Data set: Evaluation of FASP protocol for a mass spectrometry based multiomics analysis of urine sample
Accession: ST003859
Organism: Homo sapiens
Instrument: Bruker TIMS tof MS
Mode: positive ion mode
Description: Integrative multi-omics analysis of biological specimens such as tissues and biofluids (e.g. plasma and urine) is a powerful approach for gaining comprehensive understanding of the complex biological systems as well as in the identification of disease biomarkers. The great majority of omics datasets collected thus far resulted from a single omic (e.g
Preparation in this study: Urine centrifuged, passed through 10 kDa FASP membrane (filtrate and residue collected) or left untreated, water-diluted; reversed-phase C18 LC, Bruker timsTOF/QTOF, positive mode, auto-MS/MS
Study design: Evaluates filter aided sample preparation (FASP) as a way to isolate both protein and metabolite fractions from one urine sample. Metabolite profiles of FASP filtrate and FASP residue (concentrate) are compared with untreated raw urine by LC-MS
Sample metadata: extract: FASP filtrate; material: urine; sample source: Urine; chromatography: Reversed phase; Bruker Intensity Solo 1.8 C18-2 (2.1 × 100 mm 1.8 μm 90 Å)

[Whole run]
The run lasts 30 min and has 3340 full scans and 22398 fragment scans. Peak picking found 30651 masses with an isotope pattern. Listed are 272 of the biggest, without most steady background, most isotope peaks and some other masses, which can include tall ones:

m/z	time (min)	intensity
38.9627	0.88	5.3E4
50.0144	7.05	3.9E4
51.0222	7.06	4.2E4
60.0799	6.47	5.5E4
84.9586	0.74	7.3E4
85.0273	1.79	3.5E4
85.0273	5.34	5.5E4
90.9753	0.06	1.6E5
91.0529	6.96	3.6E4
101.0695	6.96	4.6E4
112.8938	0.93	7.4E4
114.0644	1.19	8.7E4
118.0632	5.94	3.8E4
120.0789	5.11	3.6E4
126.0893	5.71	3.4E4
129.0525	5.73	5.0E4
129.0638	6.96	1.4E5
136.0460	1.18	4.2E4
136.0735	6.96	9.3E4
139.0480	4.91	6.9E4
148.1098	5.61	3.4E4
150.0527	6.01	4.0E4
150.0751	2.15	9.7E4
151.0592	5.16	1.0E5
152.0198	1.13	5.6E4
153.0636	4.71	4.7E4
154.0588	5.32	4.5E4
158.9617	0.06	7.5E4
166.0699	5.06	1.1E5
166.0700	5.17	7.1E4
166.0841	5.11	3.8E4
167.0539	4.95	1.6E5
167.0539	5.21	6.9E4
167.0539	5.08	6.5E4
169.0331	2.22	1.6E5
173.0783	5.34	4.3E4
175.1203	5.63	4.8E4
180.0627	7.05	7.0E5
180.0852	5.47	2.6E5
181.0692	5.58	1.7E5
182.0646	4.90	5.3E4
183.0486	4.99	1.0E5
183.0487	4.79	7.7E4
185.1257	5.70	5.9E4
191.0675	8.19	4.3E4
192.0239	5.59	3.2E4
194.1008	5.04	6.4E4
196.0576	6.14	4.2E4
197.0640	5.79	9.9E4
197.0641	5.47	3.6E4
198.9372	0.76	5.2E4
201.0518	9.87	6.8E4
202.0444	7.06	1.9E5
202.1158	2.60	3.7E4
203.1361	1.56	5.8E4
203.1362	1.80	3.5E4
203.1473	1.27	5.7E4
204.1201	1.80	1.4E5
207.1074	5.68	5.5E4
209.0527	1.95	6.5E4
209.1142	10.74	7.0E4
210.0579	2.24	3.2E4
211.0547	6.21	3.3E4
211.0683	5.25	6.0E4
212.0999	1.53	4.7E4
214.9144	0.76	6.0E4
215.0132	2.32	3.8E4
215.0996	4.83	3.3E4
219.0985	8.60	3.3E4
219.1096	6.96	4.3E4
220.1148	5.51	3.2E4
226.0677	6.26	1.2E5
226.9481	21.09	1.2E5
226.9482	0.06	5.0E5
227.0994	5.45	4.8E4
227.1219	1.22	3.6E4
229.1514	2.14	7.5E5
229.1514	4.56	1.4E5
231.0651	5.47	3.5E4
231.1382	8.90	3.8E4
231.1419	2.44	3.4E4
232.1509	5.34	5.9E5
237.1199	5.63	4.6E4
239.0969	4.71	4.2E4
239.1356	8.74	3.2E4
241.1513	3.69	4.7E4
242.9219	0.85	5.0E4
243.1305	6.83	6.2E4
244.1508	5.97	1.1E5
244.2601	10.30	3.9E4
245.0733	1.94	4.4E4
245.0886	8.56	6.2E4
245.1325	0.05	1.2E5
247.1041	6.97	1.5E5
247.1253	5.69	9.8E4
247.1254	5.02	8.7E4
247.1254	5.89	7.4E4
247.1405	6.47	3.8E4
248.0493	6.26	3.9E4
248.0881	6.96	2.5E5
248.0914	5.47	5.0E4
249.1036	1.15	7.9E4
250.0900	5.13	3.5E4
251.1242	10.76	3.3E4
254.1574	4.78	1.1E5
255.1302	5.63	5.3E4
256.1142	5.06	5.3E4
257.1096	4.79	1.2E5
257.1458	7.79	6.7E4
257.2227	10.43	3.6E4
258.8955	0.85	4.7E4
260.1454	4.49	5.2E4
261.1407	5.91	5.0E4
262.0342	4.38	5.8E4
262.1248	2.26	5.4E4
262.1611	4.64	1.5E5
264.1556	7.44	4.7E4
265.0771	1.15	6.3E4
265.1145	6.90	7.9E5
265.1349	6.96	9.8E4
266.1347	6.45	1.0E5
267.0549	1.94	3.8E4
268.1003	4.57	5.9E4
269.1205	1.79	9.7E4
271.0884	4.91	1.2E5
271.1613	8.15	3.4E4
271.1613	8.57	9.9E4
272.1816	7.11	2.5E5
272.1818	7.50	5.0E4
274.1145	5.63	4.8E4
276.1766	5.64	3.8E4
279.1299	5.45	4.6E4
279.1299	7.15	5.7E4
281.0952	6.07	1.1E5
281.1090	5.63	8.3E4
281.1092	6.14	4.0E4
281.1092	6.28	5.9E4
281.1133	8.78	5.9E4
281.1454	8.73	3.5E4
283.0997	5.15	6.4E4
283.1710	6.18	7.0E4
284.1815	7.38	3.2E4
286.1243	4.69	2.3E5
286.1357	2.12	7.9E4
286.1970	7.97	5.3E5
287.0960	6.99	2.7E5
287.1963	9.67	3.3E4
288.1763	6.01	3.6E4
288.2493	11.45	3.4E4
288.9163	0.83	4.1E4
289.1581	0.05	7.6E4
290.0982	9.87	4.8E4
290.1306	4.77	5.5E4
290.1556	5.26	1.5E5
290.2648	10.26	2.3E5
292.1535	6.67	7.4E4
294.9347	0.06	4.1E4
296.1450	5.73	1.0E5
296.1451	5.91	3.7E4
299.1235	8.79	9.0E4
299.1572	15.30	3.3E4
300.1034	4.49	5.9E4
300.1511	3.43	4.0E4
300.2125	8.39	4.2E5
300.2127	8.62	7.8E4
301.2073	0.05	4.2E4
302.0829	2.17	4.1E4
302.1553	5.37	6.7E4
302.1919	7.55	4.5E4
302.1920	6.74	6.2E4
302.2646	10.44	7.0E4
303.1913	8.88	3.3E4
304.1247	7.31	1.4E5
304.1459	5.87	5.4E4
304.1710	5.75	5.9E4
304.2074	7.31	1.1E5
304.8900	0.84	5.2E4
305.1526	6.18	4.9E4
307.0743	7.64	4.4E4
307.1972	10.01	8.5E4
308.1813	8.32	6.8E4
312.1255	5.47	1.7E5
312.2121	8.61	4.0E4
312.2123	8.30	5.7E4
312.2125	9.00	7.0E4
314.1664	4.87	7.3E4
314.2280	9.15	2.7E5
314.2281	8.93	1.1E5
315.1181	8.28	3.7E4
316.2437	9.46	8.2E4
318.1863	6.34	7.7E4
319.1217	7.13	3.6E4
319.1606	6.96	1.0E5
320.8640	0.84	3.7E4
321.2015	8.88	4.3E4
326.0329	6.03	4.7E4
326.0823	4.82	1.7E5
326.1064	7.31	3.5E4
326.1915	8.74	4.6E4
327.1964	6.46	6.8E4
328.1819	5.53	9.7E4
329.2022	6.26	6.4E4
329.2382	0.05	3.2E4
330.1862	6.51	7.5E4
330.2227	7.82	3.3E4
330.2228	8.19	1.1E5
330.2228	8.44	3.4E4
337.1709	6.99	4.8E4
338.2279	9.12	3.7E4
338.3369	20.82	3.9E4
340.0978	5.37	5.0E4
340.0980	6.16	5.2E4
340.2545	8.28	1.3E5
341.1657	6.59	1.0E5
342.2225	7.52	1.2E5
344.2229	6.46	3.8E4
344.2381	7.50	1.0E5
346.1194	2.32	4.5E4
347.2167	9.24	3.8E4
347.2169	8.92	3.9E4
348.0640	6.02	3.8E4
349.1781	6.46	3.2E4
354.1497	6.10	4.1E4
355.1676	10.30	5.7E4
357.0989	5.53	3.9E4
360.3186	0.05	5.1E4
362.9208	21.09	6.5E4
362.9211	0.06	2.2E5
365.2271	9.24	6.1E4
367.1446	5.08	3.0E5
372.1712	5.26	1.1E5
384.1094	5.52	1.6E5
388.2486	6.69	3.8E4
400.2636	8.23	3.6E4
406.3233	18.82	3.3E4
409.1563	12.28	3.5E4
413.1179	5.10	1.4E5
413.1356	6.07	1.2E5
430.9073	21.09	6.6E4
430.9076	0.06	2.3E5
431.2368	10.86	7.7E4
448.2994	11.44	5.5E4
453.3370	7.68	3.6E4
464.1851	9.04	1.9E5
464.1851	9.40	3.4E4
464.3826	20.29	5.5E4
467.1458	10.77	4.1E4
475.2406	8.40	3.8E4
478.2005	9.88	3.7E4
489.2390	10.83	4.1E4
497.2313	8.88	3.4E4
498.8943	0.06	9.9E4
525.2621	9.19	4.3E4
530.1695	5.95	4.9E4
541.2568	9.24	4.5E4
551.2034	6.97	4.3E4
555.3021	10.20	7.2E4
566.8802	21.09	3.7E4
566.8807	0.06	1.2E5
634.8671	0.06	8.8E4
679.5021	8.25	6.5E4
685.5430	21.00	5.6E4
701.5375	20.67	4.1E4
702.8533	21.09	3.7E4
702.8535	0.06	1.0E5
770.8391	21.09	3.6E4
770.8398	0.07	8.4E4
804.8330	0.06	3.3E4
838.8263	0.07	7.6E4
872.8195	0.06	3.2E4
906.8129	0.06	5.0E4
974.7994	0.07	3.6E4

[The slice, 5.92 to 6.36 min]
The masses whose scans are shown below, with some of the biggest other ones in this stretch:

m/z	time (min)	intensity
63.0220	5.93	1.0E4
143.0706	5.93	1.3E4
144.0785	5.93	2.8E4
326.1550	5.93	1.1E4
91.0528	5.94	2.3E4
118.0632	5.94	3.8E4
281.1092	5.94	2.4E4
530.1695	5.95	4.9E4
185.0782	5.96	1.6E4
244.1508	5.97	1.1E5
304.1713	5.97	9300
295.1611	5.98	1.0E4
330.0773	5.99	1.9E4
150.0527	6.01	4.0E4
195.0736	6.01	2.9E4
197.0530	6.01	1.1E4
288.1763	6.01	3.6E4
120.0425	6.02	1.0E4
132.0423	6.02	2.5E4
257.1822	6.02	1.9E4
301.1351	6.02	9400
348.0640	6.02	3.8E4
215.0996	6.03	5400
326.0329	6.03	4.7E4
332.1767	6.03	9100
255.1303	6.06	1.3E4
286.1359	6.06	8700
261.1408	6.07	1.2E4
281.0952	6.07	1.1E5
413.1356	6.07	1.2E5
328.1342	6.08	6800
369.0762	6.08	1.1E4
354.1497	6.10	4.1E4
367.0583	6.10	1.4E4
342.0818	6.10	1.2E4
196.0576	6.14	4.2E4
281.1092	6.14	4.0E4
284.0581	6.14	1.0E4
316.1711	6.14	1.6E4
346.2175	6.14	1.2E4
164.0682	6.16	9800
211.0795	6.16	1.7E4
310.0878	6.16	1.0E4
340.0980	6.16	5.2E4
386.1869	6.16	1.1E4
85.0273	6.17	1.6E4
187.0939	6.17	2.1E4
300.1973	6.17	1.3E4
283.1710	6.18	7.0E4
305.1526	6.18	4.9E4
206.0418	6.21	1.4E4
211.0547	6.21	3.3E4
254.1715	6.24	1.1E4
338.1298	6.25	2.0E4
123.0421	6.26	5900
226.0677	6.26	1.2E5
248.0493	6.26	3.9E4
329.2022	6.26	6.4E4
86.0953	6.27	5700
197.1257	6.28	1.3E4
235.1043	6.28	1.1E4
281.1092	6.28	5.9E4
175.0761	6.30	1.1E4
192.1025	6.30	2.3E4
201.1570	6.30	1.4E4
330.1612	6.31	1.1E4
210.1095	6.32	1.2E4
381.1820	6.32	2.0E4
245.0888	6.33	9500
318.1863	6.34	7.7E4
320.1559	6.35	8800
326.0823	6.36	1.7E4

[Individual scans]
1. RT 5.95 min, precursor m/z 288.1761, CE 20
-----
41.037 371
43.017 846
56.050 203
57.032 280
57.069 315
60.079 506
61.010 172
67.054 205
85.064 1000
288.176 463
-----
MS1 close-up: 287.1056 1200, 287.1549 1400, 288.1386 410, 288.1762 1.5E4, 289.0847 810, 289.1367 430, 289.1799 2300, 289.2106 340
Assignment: Best ion formula, uncertain: C14H26NO5+. A better scan would help confirm this.
Peak assignments:
- 41.037 C3H5+
- 43.017 C2H3O+
- 56.050 C3H6N+
- 57.032 C3H5O+
- 57.069 C4H9+
- 60.079 C3H10N+
- 67.054 C5H7+
- 85.064 C5H9O+
- 288.176 C14H26NO5+ (precursor)

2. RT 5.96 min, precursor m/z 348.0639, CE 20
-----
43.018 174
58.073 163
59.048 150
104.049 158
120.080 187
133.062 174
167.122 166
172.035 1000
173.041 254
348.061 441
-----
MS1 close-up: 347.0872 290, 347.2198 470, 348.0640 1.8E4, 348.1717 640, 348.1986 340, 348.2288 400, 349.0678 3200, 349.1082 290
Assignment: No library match. Formula: undetermined. Neutral losses: C6H8O6 to 172.035. Fragments with one fitting formula: 59.048 C3H7O+, 43.018 C2H3O+.

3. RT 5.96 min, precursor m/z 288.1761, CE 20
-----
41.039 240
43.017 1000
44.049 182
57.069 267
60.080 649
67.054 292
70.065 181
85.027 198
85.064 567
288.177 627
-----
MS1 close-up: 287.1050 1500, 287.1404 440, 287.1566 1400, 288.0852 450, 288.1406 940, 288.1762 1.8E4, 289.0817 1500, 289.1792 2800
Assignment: Best ion formula, uncertain: C14H26NO5+.
Peak assignments:
- 41.039 C3H5+
- 43.017 C2H3O+
- 44.049 C2H6N+
- 57.069 C4H9+
- 60.080 C3H10N+
- 67.054 C5H7+
- 70.065 C4H8N+
- 85.027 C4H5O2+
- 85.064 C5H9O+
- 288.177 C14H26NO5+ (precursor)

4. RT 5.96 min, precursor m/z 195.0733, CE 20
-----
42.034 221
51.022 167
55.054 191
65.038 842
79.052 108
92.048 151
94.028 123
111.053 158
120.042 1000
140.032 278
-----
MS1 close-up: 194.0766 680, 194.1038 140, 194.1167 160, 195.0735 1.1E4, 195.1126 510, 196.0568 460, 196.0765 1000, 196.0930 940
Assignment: [M+H]+ of C9H10N2O3, probably 4-Aminohippuric acid, Nc1ccc(C(=O)NCC(=O)O)cc1. A better scan would help confirm this.
Possible structures for C9H10N2O3 [M+H]+ (probability):
- 0.71 4-Aminohippuric acid, Nc1ccc(C(=O)NCC(=O)O)cc1
- 0.29 something else
Peak assignments:
- 42.034 C2H4N+
- 51.022 C4H3+
- 55.054 C4H7+
- 65.038 C5H5+
- 79.052 C6H7+
- 92.048 C6H6N+
- 94.028 C5H4NO+
- 111.053 C5H7N2O+ (loss of C4H4O2)
- 120.042 C7H6NO+ (loss of C2H5NO2)
- 140.032 C6H6NO3+ (loss of C3H5N)

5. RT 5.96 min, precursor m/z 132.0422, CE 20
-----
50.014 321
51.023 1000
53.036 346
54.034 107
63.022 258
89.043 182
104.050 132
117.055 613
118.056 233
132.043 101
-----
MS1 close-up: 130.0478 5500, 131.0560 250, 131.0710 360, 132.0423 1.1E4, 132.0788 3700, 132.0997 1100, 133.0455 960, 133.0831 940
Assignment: Best ion formula, uncertain: C8H6NO+. This ion alone may not settle the call.
Peak assignments:
- 51.023 C4H3+ (loss of C4H3NO)
- 63.022 C5H3+ (loss of C3H3NO)
- 104.050 C7H6N+ (loss of CO)
- 132.043 C8H6NO+ (precursor)

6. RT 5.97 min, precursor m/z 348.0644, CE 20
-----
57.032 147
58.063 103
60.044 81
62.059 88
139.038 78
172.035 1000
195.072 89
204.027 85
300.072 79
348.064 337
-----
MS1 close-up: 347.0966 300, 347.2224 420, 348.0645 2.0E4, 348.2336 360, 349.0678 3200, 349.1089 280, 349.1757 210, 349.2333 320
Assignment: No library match. Tentative formulas, best first: C14H15NNaO8+, score 0.24. Neutral losses: C6H8O6 to 172.035. Fragments with one fitting formula: 62.059 C2H8NO+, 60.044 C2H6NO+, 58.063 C3H8N+, 57.032 C3H5O+.

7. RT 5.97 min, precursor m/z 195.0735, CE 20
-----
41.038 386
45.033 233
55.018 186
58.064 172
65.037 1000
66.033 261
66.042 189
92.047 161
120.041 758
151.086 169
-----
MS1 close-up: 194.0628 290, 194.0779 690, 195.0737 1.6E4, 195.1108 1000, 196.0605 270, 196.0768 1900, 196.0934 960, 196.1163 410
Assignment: [M+H]+ of C9H10N2O3; best candidate, uncertain: 4-Aminohippuric acid, Nc1ccc(C(=O)NCC(=O)O)cc1. A better scan would help confirm this.
Possible structures for C9H10N2O3 [M+H]+ (probability):
- 0.57 4-Aminohippuric acid, Nc1ccc(C(=O)NCC(=O)O)cc1
- 0.43 something else
Peak assignments:
- 41.038 C3H5+
- 45.033 C2H5O+
- 55.018 C3H3O+
- 58.064 C3H8N+
- 65.037 C5H5+
- 66.033 C4H4N+
- 151.086 C8H11N2O+ (loss of CO2)

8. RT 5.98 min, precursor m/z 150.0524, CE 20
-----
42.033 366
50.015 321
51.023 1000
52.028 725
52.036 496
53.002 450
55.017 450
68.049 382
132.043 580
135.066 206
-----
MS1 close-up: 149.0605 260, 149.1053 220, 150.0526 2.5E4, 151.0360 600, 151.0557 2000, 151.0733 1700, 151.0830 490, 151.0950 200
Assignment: Best ion formula, uncertain: C8H8NO2+. A better scan would help confirm this.
Peak assignments:
- 42.033 C2H4N+
- 51.023 C4H3+ (loss of C4H5NO2)
- 53.002 C3HO+ (loss of C5H7NO)
- 55.017 C3H3O+ (loss of C5H5NO)
- 68.049 C4H6N+ (loss of C4H2O2)
- 132.043 C8H6NO+ (loss of H2O)

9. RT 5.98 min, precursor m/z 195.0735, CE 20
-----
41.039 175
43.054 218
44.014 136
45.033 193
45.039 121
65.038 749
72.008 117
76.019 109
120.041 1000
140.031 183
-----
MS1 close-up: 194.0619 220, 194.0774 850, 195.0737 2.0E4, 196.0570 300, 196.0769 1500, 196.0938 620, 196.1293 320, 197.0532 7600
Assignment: Best ion formula, uncertain: C9H11N2O3+.
Peak assignments:
- 41.039 C3H5+
- 43.054 C3H7+
- 44.014 CH2NO+
- 45.033 C2H5O+
- 65.038 C5H5+
- 72.008 C2H2NO2+

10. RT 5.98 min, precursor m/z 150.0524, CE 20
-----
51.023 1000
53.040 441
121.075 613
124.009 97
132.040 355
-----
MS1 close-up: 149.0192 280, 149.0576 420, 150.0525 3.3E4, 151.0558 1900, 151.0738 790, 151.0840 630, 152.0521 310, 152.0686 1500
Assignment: Best ion formula, uncertain: C8H8NO2+. A better scan would help confirm this.
Peak assignments:
- 51.023 C4H3+ (loss of C4H5NO2)
- 53.040 C4H5+ (loss of C4H3NO2)

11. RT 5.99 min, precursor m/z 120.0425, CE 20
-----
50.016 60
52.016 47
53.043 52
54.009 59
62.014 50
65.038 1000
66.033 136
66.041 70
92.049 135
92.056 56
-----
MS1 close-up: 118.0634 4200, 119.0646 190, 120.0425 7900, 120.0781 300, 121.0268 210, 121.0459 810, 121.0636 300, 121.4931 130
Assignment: Elutes with scan 4, which has this ion among its fragments, so it may be a piece broken off in the ion source. Going by this scan only: C7H6NO+; most likely C7H5NO as [M+H]+. No structure assigned.
Possible structures (probability):
- 0.09 Benzisoxazole, c1ccc2oncc2c1 as [M+H]+
- 0.09 Benzoxazole, c1ccc2ocnc2c1 as [M+H]+
- 0.06 Anthranil, c1ccc2nocc2c1 as [M+H]+
- 0.03 2-Aminobenzoic acid, Nc1ccccc1C(=O)O as [M+H-H2O]+
- 0.73 something else
Peak assignments:
- 52.016 C3H2N+ (loss of C4H4O)
- 65.038 C5H5+ (loss of C2HNO)
- 66.033 C4H4N+ (loss of C3H2O)
- 92.049 C6H6N+ (loss of CO)

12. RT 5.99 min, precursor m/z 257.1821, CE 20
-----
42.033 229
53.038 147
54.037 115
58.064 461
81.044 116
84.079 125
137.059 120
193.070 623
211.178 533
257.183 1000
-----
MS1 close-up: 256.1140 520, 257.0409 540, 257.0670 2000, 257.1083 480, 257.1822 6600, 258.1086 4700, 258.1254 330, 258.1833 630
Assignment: Best ion formula, uncertain: C13H25N2O3+. A better scan would help confirm this.
Peak assignments:
- 42.033 C2H4N+
- 53.038 C4H5+
- 58.064 C3H8N+
- 81.044 C4H5N2+
- 84.079 C5H10N+
- 137.059 C8H9O2+
- 211.178 C12H23N2O+ (loss of CH2O2)
- 257.183 C13H25N2O3+ (precursor)

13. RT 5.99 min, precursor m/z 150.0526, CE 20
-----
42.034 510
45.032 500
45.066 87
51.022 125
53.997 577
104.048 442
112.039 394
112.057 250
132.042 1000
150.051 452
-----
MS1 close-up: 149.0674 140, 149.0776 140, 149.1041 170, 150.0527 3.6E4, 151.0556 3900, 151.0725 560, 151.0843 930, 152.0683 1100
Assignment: Best ion formula, uncertain: C8H8NO2+. A better scan would help confirm this.
Peak assignments:
- 42.034 C2H4N+
- 45.032 C2H5O+
- 51.022 C4H3+ (loss of C4H5NO2)
- 53.997 C2NO+ (loss of C6H8O)
- 104.048 C7H6N+ (loss of CH2O2)
- 112.039 C5H6NO2+ (loss of C3H2)
- 132.042 C8H6NO+ (loss of H2O)

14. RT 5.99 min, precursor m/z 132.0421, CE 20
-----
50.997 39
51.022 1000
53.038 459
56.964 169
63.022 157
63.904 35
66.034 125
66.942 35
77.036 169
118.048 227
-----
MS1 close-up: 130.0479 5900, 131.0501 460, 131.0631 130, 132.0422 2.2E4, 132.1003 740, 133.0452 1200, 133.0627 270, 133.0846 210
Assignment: Comes out with scan 8, which has this ion among its fragments, so it may be a piece broken off in the ion source. Going by this scan only: Best ion formula, uncertain: C8H6NO+. This ion alone may not settle the call.
Peak assignments:
- 51.022 C4H3+ (loss of C4H3NO)
- 63.022 C5H3+ (loss of C3H3NO)
- 66.034 C4H4N+ (loss of C4H2O)

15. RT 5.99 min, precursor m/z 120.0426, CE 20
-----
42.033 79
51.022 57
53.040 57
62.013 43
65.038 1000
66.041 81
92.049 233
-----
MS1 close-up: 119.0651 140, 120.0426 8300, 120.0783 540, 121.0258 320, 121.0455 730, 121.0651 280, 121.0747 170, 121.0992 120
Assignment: Elutes with scan 4, which has this ion among its fragments, so it may be a piece broken off in the ion source. From this scan alone: C7H6NO+; most likely C7H5NO as [M+H]+. No structure assigned.
Possible structures (probability):
- 0.09 Benzisoxazole, c1ccc2oncc2c1 as [M+H]+
- 0.09 Benzoxazole, c1ccc2ocnc2c1 as [M+H]+
- 0.06 Anthranil, c1ccc2nocc2c1 as [M+H]+
- 0.03 2-Aminobenzoic acid, Nc1ccccc1C(=O)O as [M+H-H2O]+
- 0.73 something else
Peak assignments:
- 51.022 C4H3+ (loss of C3H3NO)
- 65.038 C5H5+ (loss of C2HNO)
- 92.049 C6H6N+ (loss of CO)

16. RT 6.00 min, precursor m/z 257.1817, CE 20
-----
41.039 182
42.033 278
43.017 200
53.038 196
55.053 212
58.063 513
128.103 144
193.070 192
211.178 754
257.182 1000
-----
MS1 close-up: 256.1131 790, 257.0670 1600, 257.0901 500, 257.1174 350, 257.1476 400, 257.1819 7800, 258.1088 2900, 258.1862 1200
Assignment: Best ion formula, uncertain: C13H25N2O3+. A better scan would help confirm this.
Peak assignments:
- 41.039 C3H5+
- 42.033 C2H4N+
- 43.017 C2H3O+
- 53.038 C4H5+
- 55.053 C4H7+
- 58.063 C3H8N+
- 211.178 C12H23N2O+ (loss of CH2O2)
- 257.182 C13H25N2O3+ (precursor)

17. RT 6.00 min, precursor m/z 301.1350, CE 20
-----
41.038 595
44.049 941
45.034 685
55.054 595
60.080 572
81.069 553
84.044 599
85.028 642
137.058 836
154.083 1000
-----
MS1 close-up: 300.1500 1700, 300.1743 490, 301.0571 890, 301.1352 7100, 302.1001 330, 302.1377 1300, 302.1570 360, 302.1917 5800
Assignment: Best ion formula, uncertain: C13H21N2O6+. A better scan would help confirm this.
Peak assignments:
- 41.038 C3H5+
- 44.049 C2H6N+
- 45.034 C2H5O+
- 55.054 C4H7+
- 60.080 C3H10N+
- 81.069 C6H9+
- 84.044 C4H6NO+
- 85.028 C4H5O2+
- 137.058 C8H9O2+

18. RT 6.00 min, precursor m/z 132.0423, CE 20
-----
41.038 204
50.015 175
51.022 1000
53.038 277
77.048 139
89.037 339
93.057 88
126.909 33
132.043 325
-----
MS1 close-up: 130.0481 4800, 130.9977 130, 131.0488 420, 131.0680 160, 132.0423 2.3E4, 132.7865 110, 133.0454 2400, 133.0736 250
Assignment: Appears at about the same time as scan 8, which has this ion among its fragments, so it may be a piece broken off in the ion source. Without that clue: Ion formula C8H6NO+; adduct and structure open. A better scan would help confirm this.
Peak assignments:
- 51.022 C4H3+ (loss of C4H3NO)
- 89.037 C7H5+ (loss of HNCO)
- 132.043 C8H6NO+ (precursor)

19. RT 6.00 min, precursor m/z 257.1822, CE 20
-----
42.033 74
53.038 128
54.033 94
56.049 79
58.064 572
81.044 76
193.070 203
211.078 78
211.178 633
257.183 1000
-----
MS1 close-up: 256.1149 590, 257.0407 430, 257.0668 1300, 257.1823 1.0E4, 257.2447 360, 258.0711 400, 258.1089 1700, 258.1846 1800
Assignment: Best ion formula, uncertain: C13H25N2O3+. A better scan would help confirm this.
Peak assignments:
- 42.033 C2H4N+
- 53.038 C4H5+
- 54.033 C3H4N+
- 56.049 C3H6N+
- 58.064 C3H8N+
- 81.044 C4H5N2+
- 211.178 C12H23N2O+ (loss of CH2O2)
- 257.183 C13H25N2O3+ (precursor)

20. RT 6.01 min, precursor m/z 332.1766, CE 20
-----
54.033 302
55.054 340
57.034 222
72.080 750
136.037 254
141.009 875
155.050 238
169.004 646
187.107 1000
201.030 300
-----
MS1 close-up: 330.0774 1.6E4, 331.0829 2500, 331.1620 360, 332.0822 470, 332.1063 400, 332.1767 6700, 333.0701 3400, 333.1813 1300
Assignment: C14H26N3O6+; most likely C14H25N3O6 as [M+H]+. No structure assigned.
Peak assignments:
- 54.033 C3H4N+
- 55.054 C4H7+
- 57.034 C3H5O+
- 72.080 C4H10N+
- 136.037 C7H6NO2+
- 155.050 C11H7O+
- 187.107 C8H15N2O3+

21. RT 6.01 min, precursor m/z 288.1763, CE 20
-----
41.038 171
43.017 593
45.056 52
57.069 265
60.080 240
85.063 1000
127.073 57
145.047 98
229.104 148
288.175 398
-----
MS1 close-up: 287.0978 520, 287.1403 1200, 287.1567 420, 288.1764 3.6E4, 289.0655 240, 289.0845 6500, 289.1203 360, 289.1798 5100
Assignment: Best ion formula, uncertain: C14H26NO5+.
Peak assignments:
- 41.038 C3H5+
- 43.017 C2H3O+
- 57.069 C4H9+
- 60.080 C3H10N+
- 85.063 C5H9O+
- 127.073 C7H11O2+
- 229.104 C11H17O5+ (loss of C3H9N)

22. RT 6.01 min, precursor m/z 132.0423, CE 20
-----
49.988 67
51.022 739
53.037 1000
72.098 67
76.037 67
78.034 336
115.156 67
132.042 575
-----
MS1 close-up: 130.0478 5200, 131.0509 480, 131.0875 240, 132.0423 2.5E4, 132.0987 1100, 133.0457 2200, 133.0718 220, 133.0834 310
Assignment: Elutes with scan 8, whose fragments include this mass, so it may be a piece formed before the scan. Going by this scan only: Ion formula C8H6NO+; adduct and structure open. A better scan would help confirm this.
Peak assignments:
- 51.022 C4H3+ (loss of C4H3NO)
- 78.034 C5H4N+ (loss of C3H2O)
- 132.042 C8H6NO+ (precursor)

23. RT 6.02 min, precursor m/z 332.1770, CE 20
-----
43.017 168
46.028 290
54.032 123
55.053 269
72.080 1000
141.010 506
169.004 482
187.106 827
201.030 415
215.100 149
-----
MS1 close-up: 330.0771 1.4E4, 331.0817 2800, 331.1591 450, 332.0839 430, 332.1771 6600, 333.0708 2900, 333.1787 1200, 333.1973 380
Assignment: C14H26N3O6+; most likely C14H25N3O6 as [M+H]+. No structure assigned.
Peak assignments:
- 43.017 C2H3O+
- 46.028 CH4NO+
- 54.032 C3H4N+
- 55.053 C4H7+
- 72.080 C4H10N+
- 187.106 C8H15N2O3+
- 215.100 C9H15N2O4+

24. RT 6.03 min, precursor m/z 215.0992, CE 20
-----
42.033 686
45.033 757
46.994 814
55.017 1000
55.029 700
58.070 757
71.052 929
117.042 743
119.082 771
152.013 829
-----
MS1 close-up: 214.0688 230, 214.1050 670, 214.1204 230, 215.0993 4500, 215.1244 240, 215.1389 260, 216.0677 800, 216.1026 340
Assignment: Comes out with scan 23, which has this ion among its fragments, so it may be a piece broken off in the ion source. From this scan alone: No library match. Formula: undetermined. Fragments with one fitting formula: 55.017 C3H3O+, 45.033 C2H5O+, 42.033 C2H4N+.

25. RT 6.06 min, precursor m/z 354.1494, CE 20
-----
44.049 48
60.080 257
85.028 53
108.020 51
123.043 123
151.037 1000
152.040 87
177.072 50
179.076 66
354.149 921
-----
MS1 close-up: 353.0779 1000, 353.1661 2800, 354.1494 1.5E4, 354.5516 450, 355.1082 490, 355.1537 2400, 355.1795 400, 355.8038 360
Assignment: Ion formula C17H24NO7+; adduct and structure open.
Peak assignments:
- 44.049 C2H6N+
- 60.080 C3H10N+
- 85.028 C4H5O2+
- 123.043 C7H7O2+
- 151.037 C8H7O3+
- 354.149 C17H24NO7+ (precursor)

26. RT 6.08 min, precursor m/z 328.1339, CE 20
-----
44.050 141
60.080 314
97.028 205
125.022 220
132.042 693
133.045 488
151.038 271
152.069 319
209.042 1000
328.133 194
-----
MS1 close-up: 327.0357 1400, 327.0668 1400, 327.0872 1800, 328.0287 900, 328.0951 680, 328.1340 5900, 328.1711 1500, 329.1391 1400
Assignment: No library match. Formula: undetermined. Fragments with one fitting formula: 60.080 C3H10N+, 44.050 C2H6N+.

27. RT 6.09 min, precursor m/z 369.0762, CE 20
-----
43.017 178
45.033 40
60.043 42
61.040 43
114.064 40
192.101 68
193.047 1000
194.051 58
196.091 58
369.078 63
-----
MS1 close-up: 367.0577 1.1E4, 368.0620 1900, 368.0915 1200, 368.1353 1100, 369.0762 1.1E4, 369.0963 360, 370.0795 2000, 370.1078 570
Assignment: Best ion formula, uncertain: C16H17O10+. A better scan would help confirm this.
Possible structures for C16H16O10 [M+H]+ (probability):
- 0.06 Cc1cc(=O)oc2c(OC3OC(C(=O)O)C(O)C(O)C3O)c(O)ccc12
- 0.04 O=C(O)C1OC(Oc2ccc3cc(CO)oc(=O)c3c2)C(O)C(O)C1O
- 0.90 something else
Peak assignments:
- 43.017 C2H3O+
- 193.047 C10H9O4+
- 369.078 C16H17O10+ (precursor)

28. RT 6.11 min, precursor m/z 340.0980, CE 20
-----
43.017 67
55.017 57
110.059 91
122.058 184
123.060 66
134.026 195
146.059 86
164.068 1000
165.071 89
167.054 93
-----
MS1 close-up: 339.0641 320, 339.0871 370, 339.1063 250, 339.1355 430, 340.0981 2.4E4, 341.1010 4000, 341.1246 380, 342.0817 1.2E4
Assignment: C15H18NO8+; most likely C15H17NO8 as [M+H]+. No structure assigned. Likely class: Organooxygen compounds.
Possible structures for C15H17NO8 [M+H]+ (probability):
- 0.18 O=C1CCc2cc(OC3OC(C(=O)O)C(O)C(O)C3O)ccc2N1
- 0.06 C=CC(=O)Nc1ccc(OC2OC(C(=O)O)C(O)C(O)C2O)cc1
- 0.03 O=C1CCc2ccc(OC3OC(C(=O)O)C(O)C(O)C3O)cc2N1 (in silico)
- 0.73 something else
Peak assignments:
- 43.017 C2H3O+
- 55.017 C3H3O+
- 110.059 C6H8NO+
- 122.058 C7H8NO+
- 146.059 C9H8NO+
- 164.068 C9H10NO2+
- 167.054 C5H11O6+

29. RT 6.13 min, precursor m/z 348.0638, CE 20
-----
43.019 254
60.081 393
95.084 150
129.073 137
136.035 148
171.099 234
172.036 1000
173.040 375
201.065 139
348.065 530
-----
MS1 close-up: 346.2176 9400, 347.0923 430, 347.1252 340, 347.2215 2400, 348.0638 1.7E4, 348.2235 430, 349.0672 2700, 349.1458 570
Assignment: Best ion formula, uncertain: C14H15NNaO8+. This ion alone may not settle the call.
Peak assignments:
- 43.019 C2H3O+
- 60.081 C3H10N+
- 136.035 C5H7NNaO2+
- 172.036 C8H7NNaO2+
- 348.065 C14H15NNaO8+ (precursor)

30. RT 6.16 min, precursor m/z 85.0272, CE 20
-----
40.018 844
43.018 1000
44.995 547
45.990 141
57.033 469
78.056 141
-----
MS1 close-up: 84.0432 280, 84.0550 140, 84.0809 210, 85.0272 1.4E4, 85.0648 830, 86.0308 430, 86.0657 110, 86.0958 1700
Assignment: Ion formula C4H5O2+; adduct and structure open. May be an in-source fragment.
Peak assignments:
- 43.018 C2H3O+ (loss of C2H2O)
- 44.995 CHO2+ (loss of C3H4)
- 57.033 C3H5O+ (loss of CO)

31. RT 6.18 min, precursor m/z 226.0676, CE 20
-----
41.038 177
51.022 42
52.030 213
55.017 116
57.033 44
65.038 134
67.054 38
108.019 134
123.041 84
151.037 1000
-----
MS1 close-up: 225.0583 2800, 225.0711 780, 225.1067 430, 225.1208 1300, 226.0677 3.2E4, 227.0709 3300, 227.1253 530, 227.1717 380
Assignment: Ion formula C10H12NO5+; adduct and structure open. Likely class: Carboxylic acids and derivatives.
Peak assignments:
- 41.038 C3H5+
- 51.022 C4H3+
- 55.017 C3H3O+
- 57.033 C3H5O+
- 65.038 C5H5+
- 151.037 C8H7O3+ (loss of C2H5NO2)

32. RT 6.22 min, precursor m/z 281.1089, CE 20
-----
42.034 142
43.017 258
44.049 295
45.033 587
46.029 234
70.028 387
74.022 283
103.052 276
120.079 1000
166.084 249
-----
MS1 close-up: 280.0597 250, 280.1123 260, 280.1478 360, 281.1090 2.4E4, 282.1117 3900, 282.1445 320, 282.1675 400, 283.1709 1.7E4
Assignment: C13H17N2O5+; most likely C13H16N2O5 as [M+H]+. No structure assigned.
Possible structures for C13H16N2O5 [M+H]+ (probability):
- 0.45 beta-aspartyl-phenylalanine, NC(CC(=O)NC(Cc1ccccc1)C(=O)O)C(=O)O
- 0.55 something else
Peak assignments:
- 42.034 C2H4N+
- 43.017 C2H3O+
- 44.049 C2H6N+
- 45.033 C2H5O+
- 46.029 CH4NO+
- 70.028 C3H4NO+
- 74.022 C2H4NO2+
- 120.079 C8H10N+
- 166.084 C9H12NO2+

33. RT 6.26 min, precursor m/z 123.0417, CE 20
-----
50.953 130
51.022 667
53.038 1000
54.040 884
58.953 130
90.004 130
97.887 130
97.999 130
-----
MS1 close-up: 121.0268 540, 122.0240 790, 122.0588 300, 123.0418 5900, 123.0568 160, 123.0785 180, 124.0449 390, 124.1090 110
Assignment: Best ion formula, uncertain: C7H7O2+. May be an in-source fragment.
Peak assignments:
- 51.022 C4H3+ (loss of C3H4O2)
- 53.038 C4H5+ (loss of C3H2O2)

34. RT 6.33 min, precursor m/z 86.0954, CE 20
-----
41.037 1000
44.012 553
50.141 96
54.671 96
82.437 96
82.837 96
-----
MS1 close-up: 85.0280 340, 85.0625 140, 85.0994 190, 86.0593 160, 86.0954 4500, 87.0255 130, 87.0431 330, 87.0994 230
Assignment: Ion formula C5H12N+; adduct and structure open. A better scan would help confirm this.
Peak assignments:
- 41.037 C3H5+ (loss of C2H7N)

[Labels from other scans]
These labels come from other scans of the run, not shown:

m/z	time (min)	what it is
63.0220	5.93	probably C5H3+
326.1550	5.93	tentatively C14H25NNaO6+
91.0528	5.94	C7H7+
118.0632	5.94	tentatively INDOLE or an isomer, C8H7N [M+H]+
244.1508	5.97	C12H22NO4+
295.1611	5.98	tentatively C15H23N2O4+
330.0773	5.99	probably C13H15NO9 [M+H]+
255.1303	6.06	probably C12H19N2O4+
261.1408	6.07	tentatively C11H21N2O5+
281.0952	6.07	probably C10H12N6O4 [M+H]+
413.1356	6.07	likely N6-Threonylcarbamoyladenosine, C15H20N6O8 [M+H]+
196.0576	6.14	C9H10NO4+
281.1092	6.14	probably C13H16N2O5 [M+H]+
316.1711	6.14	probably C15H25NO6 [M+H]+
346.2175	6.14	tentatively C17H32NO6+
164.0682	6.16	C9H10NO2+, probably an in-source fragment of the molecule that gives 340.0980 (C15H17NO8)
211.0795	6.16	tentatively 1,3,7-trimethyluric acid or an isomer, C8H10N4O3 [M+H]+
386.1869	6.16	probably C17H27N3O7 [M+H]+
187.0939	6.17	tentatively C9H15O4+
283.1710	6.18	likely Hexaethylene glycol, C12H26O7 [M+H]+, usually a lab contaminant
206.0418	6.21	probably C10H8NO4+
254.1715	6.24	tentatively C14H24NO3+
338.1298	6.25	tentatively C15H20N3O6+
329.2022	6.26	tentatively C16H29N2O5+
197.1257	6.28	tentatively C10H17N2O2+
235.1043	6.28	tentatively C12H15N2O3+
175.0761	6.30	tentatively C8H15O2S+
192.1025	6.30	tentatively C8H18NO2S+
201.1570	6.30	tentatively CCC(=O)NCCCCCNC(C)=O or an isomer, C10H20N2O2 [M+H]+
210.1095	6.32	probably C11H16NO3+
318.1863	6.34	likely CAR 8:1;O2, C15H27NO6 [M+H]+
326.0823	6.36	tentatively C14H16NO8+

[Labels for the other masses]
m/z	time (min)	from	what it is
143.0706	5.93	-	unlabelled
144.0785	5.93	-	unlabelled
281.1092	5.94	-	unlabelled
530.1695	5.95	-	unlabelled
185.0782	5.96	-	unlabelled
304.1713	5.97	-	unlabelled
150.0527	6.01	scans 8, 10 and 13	tentatively C8H8NO2+
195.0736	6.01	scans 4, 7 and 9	likely 4-Aminohippuric acid, C9H10N2O3 [M+H]+
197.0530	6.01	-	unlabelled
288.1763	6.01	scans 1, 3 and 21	tentatively C14H26NO5+
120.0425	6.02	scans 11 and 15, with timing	C7H6NO+, probably an in-source fragment of the molecule that gives 195.0736 (likely 4-Aminohippuric acid)
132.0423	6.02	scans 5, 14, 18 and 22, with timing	C8H6NO+, probably an in-source fragment of the molecule that gives 150.0527 (tentatively C8H8NO2+)
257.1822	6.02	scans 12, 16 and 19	tentatively C13H25N2O3+
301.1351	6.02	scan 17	tentatively C13H21N2O6+
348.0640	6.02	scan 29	tentatively C14H15NNaO8+
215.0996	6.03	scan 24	unlabelled
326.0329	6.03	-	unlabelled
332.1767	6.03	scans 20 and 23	probably C14H25N3O6 [M+H]+
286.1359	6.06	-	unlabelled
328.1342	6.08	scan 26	unlabelled
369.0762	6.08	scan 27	tentatively C16H17O10+
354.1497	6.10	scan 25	C17H24NO7+
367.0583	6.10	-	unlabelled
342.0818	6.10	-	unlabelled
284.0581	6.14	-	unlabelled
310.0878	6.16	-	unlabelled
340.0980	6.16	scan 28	probably C15H17NO8 [M+H]+
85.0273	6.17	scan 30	C4H5O2+
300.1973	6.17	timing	probably [M+NH4]+ of the molecule that gives 283.1710 (likely Hexaethylene glycol), usually a lab contaminant
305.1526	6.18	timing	probably [M+Na]+ of the molecule that gives 283.1710 (likely Hexaethylene glycol), usually a lab contaminant
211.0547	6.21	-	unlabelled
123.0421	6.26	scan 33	tentatively C7H7O2+
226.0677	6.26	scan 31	C10H12NO5+
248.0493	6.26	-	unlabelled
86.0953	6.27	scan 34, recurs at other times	probably C5H12N+ (perhaps background, or a peak's tail)
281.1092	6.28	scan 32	probably C13H16N2O5 [M+H]+
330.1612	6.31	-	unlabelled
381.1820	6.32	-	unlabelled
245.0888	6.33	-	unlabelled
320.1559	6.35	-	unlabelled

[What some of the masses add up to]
- At 6.01 min, 2 masses probably come from one molecule, likely 4-Aminohippuric acid (C9H10N2O3): 195.0736 [M+H]+ and 120.0425 fragment.
- At 6.16 min, 2 masses probably come from one molecule, C15H17NO8: 340.0980 [M+H]+ and 164.0682 fragment.
- At 6.18 min, 3 masses probably come from one molecule, likely Hexaethylene glycol (C12H26O7), usually a lab contaminant: 283.1710 [M+H]+, 305.1526 [M+Na]+ and 300.1973 [M+NH4]+.